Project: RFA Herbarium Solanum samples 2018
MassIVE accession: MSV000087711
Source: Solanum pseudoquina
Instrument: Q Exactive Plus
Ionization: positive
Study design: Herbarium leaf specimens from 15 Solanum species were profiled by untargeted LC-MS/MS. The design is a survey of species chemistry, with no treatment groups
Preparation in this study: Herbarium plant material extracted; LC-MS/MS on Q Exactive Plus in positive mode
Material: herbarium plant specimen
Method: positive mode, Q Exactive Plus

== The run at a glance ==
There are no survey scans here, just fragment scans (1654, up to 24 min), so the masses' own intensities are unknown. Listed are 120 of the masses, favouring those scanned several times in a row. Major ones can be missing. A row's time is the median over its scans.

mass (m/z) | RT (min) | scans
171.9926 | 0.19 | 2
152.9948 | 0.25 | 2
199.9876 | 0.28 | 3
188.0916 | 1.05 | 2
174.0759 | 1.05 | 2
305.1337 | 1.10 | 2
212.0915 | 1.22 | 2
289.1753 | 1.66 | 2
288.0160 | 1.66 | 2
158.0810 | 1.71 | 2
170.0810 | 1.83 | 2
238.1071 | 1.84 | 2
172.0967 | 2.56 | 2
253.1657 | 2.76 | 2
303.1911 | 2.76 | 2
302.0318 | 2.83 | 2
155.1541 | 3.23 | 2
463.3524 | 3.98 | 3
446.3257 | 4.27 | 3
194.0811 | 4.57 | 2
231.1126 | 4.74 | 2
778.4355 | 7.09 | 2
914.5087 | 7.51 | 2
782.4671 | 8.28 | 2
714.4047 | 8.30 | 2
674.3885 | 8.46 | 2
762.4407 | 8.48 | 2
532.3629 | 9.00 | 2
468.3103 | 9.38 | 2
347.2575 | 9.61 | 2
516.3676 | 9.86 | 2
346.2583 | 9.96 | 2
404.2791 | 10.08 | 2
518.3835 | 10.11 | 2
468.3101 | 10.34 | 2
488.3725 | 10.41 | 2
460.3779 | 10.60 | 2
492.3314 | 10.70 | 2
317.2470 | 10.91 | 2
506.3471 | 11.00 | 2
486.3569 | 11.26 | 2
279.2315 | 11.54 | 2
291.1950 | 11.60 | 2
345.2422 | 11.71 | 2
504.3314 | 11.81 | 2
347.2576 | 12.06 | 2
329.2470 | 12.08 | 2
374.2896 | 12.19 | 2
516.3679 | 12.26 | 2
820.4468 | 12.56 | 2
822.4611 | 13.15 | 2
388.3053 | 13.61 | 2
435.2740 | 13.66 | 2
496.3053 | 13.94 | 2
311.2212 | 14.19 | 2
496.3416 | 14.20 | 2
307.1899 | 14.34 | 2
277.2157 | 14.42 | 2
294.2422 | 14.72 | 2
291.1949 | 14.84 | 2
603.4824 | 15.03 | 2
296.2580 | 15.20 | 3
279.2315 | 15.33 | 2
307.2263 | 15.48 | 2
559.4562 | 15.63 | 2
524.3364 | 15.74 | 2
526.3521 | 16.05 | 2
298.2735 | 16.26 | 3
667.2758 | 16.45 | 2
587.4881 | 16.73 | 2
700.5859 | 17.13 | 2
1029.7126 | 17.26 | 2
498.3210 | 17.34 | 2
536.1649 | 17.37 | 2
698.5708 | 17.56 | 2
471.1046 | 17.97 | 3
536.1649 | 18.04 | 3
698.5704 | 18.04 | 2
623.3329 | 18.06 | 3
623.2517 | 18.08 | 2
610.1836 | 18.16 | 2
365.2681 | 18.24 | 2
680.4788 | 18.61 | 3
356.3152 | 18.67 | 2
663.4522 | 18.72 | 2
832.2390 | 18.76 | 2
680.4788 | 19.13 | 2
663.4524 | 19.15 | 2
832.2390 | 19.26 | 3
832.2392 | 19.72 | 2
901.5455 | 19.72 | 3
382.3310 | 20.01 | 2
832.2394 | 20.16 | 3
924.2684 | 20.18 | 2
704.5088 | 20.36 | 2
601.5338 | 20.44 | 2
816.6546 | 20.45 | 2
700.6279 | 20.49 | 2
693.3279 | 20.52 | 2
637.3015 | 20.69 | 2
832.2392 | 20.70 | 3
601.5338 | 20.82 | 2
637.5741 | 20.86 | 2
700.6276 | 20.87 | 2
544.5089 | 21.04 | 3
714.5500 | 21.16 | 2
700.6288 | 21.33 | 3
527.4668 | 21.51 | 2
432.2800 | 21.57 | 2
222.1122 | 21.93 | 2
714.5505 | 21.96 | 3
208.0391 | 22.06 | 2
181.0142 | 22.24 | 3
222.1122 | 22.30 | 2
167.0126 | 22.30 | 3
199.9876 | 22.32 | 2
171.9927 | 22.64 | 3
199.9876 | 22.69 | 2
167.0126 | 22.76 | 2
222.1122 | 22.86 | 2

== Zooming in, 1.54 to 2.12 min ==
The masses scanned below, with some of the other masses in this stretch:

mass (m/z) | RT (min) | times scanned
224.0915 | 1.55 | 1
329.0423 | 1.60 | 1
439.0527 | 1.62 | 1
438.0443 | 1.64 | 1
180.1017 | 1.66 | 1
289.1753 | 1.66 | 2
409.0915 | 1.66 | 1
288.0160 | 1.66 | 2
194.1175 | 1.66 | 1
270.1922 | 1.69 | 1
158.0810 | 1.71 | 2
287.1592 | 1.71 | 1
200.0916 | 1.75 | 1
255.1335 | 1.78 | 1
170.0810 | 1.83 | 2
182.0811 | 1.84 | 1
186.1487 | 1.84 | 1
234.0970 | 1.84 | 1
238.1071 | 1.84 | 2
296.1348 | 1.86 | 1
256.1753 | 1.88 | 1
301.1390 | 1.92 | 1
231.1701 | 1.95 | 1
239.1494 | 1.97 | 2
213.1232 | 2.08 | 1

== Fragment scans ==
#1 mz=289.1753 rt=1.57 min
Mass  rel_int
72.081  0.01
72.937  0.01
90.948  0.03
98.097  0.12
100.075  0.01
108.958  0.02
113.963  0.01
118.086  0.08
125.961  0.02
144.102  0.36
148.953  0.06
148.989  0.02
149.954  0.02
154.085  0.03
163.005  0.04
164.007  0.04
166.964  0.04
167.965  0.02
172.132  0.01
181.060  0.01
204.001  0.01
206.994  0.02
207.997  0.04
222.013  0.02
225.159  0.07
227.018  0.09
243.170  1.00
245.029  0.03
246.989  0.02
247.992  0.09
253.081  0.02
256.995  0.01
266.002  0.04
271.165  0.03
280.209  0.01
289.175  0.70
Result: Likely formula C13H24N2O5 ([M+H]+, ion C13H25N2O5+). Confidence 0.98.

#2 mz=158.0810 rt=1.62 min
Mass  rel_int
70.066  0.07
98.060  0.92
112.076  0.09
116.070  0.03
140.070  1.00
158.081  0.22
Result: Fragment formulas: 140.070 C7H10NO2+, 112.076 C6H10NO+, 98.060 C5H8NO+. Likely formula C7H11NO3 ([M+H]+, ion C7H12NO3+). Confidence 0.92.
Possible structures for C7H11NO3 [M+H]+ (probability): N-acetylproline, CC(=O)N1CCCC1C(=O)O 36%; 3-acetyl-4-hydroxy-5-methylpyrrolidin-2-one, CC(=O)C1C(=O)NC(C)C1O 3%; something else 61%

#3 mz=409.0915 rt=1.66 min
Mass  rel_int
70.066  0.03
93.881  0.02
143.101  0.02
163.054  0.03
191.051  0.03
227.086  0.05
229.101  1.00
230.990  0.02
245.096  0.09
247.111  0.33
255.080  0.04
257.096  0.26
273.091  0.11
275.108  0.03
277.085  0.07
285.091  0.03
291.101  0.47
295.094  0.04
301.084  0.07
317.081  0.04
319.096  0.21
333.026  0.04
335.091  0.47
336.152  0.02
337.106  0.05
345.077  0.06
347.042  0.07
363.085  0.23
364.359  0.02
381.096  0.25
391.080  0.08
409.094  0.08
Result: Ion formula C22H17O8+; adduct and structure open. Confidence 0.93.

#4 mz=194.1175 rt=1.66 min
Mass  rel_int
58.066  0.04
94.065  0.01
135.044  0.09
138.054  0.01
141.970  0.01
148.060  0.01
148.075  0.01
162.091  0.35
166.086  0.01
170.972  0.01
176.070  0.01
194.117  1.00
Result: Mass differences fit CH4O to 162.091, C3H9N to 135.044. Peaks explained: 162.091 C10H12NO+, 135.044 C8H7O2+, 58.066 C3H8N+. Likely formula C11H15NO2 ([M+H]+, ion C11H16NO2+). Confidence 0.72.

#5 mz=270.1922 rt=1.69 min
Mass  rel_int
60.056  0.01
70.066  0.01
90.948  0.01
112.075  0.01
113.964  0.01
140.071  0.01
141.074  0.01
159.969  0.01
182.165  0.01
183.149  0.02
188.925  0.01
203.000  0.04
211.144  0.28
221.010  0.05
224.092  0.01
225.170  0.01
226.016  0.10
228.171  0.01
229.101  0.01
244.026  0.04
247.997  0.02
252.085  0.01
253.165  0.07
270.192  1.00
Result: Mass differences fit NH3 to 253.165. Fragments: 253.165 C12H21N4O2+, 211.144 C11H19N2O2+, 183.149 C10H19N2O+. Best ion formula, uncertain: C12H24N5O2+. Confidence 0.59.
Possible structures for C12H23N5O2 [M+H]+ (probability): cyclo(L-Leu-Arg), CC(C)CC1NC(=O)C(CCCNC(=N)N)NC1=O 34%; something else 66%

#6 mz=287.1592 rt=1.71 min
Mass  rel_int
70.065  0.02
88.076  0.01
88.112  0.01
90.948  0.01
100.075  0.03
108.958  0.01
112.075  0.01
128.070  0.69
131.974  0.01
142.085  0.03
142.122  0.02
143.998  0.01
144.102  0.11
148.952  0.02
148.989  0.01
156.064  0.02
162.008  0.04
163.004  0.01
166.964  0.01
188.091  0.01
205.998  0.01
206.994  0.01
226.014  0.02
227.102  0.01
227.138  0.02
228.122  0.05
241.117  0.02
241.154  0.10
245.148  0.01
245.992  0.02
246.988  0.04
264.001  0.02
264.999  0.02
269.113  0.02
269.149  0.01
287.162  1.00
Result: Mass differences fit CH2O2 to 241.154. Ranked ion formulas (unconfirmed): C13H23N2O5+, score 0.73. The first would be C13H22N2O5 as [M+H]+. Under C13H23N2O5+: assigned product ions: 241.154 C12H21N2O3+, 228.122 C11H18NO4+, 144.102 C7H14NO2+, 142.085 C7H12NO2+, 128.070 C6H10NO2+. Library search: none.

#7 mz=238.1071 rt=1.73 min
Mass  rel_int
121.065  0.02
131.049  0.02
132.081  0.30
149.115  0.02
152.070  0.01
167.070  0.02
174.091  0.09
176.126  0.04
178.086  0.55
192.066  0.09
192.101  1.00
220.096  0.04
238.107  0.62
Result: Assigned ions: 220.096 C12H14NO3+, 192.101 C11H14NO2+, 192.066 C10H10NO3+, 178.086 C10H12NO2+, 174.091 C11H12NO+, 132.081 C9H10N+. Likely formula C12H15NO4 ([M+H]+, ion C12H16NO4+). Confidence 0.99.
Possible structures for C12H15NO4 [M+H]+ (probability): 2-(2-carboxyethylamino)-3-phenylpropanoic acid, O=C(O)CCNC(Cc1ccccc1)C(=O)O (in silico) 22%; something else 78%

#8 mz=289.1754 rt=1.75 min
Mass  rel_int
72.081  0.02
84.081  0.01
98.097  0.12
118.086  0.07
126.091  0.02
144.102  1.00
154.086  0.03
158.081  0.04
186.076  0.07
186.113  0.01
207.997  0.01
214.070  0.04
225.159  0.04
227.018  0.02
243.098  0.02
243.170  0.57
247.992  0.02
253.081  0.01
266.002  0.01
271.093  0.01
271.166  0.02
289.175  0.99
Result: Fragment formulas: 243.170 C12H23N2O3+, 144.102 C7H14NO2+, 98.097 C6H12N+. Likely formula C13H24N2O5 ([M+H]+, ion C13H25N2O5+). Confidence 0.99.

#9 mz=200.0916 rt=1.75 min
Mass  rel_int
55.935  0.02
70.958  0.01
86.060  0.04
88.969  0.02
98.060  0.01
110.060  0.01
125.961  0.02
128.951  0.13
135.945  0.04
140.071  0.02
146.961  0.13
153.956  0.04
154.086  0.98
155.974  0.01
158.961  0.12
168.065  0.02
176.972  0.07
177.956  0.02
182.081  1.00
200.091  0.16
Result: Assigned ions: 182.081 C9H12NO3+, 154.086 C8H12NO2+. Ion formula C9H14NO4+; adduct and structure open. Confidence 0.96.

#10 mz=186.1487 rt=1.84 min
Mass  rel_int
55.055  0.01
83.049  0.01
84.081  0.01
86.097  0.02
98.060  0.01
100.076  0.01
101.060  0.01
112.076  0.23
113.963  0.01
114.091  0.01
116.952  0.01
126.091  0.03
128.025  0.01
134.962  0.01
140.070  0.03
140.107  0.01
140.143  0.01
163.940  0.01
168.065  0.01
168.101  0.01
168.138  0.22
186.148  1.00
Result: Peaks explained: 168.138 C10H18NO+, 126.091 C7H12NO+, 112.076 C6H10NO+, 86.097 C5H12N+. Likely formula C10H19NO2 ([M+H]+, ion C10H20NO2+). Confidence 0.70.

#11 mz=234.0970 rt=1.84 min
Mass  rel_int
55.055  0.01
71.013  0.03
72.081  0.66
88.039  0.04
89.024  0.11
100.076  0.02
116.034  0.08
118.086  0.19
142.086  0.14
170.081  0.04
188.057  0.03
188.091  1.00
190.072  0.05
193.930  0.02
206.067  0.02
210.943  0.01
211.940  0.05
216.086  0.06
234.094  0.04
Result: Assigned ions: 188.091 C8H14NO4+, 142.086 C7H12NO2+, 118.086 C5H12NO2+, 116.034 C4H6NO3+, 89.024 C3H5O3+, 72.081 C4H10N+. Likely formula C9H15NO6 ([M+H]+, ion C9H16NO6+). Confidence 0.99.
Possible structures for C9H15NO6 [M+H]+ (probability): CC(C)C(NC(=O)CC(O)C(=O)O)C(=O)O 45%; CC(C)C(NC(=O)C(O)CC(=O)O)C(=O)O 26%; something else 29%

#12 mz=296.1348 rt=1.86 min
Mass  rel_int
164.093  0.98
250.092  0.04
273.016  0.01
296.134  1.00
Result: Mass differences fit C5H8O4 to 164.093. Fragments: 250.092 C10H12N5O3+, 164.093 C7H10N5+. Likely formula C12H17N5O4 ([M+H]+, ion C12H18N5O4+). Confidence 0.89. Class: Purine nucleosides.
Possible structures for C12H17N5O4 [M+H]+ (probability): N6,N6-Dimethyladenosine, CN(C)c1ncnc2c1ncn2C1OC(CO)C(O)C1O 46%; n6-ethyladenosine, CCNc1ncnc2c1ncn2C1OC(CO)C(O)C1O 6%; something else 48%

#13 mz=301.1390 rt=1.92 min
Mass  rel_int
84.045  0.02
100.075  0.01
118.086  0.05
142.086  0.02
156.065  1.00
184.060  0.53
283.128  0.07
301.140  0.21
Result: Fragments: 283.128 C13H19N2O5+, 184.060 C8H10NO4+, 156.065 C7H10NO3+. Likely formula C13H20N2O6 ([M+H]+, ion C13H21N2O6+). Confidence 0.89.

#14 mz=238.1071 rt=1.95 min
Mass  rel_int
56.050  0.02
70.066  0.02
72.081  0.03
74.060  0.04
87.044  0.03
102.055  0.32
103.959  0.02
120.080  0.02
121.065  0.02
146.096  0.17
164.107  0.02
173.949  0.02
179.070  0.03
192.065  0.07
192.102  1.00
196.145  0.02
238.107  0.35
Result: Peaks explained: 192.102 C11H14NO2+, 192.065 C10H10NO3+, 146.096 C10H12N+, 102.055 C4H8NO2+. Likely formula C12H15NO4 ([M+H]+, ion C12H16NO4+). Confidence 0.94.

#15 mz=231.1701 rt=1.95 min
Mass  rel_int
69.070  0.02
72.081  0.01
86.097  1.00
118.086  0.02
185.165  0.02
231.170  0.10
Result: Tentatively H-Ile-Val-OH, CCC(C)C(N)C(=O)NC(C(=O)O)C(C)C or a related isomer (C11H22N2O3, [M+H]+). Confidence 0.52.

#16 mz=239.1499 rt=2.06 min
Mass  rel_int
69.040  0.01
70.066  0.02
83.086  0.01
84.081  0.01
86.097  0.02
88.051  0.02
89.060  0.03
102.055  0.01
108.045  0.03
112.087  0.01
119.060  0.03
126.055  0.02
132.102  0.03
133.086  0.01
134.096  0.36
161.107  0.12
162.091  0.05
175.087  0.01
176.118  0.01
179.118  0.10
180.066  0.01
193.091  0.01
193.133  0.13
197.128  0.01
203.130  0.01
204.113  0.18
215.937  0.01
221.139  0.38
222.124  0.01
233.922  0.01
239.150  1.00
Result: Assigned ions: 204.113 C11H14N3O+, 179.118 C10H15N2O+, 161.107 C10H13N2+, 134.096 C9H12N+. Ion formula C11H19N4O2+; adduct and structure open. Confidence 0.93.

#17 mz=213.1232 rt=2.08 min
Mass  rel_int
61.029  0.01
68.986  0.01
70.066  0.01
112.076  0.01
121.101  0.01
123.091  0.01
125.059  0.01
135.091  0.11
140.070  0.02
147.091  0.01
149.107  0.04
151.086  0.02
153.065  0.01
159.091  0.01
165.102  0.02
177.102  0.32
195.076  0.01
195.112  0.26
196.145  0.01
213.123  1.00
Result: Peaks explained: 195.112 C10H15N2O2+, 177.102 C10H13N2O+. Likely formula C10H16N2O3 ([M+H]+, ion C10H17N2O3+). Confidence 0.99.
Possible structures for C10H16N2O3 [M+H]+ (probability): Cc1cnc(C)c(CC(O)C(O)CO)n1 (in silico) 8%; 4-(5,6-dimethylpyrazin-2-yl)butane-1,2,3-triol, Cc1ncc(CC(O)C(O)CO)nc1C 7%; Cc1cnc(CC(O)C(O)CO)c(C)n1 (in silico) 4%; something else 81%

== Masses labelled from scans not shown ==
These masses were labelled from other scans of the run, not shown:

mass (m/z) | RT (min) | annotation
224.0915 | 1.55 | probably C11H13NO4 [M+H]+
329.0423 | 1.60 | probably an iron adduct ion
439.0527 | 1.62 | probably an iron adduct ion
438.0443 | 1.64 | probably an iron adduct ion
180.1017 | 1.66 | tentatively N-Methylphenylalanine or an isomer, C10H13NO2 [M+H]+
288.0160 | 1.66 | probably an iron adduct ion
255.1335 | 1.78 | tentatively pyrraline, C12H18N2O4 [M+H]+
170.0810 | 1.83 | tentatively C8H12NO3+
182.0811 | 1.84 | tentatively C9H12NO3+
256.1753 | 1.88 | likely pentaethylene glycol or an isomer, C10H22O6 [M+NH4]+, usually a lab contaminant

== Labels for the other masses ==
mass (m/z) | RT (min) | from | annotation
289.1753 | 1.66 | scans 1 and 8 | probably C13H24N2O5 [M+H]+
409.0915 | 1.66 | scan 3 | C22H17O8+
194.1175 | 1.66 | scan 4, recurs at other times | probably C11H15NO2 [M+H]+ (perhaps background, or a peak's tail)
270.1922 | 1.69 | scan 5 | tentatively C12H24N5O2+
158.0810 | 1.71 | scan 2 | probably C7H11NO3 [M+H]+
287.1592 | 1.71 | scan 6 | unlabelled
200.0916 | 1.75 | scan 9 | C9H14NO4+
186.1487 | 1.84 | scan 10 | probably C10H19NO2 [M+H]+
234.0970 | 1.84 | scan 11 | probably C9H15NO6 [M+H]+
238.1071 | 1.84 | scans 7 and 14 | probably C12H15NO4 [M+H]+
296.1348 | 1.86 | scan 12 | probably C12H17N5O4 [M+H]+
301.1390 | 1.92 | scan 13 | probably C13H20N2O6 [M+H]+
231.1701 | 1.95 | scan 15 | tentatively H-Ile-Val-OH or an isomer, C11H22N2O3 [M+H]+
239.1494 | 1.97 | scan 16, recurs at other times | C11H19N4O2+ (perhaps background, or a peak's tail)
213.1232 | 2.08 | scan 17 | probably C10H16N2O3 [M+H]+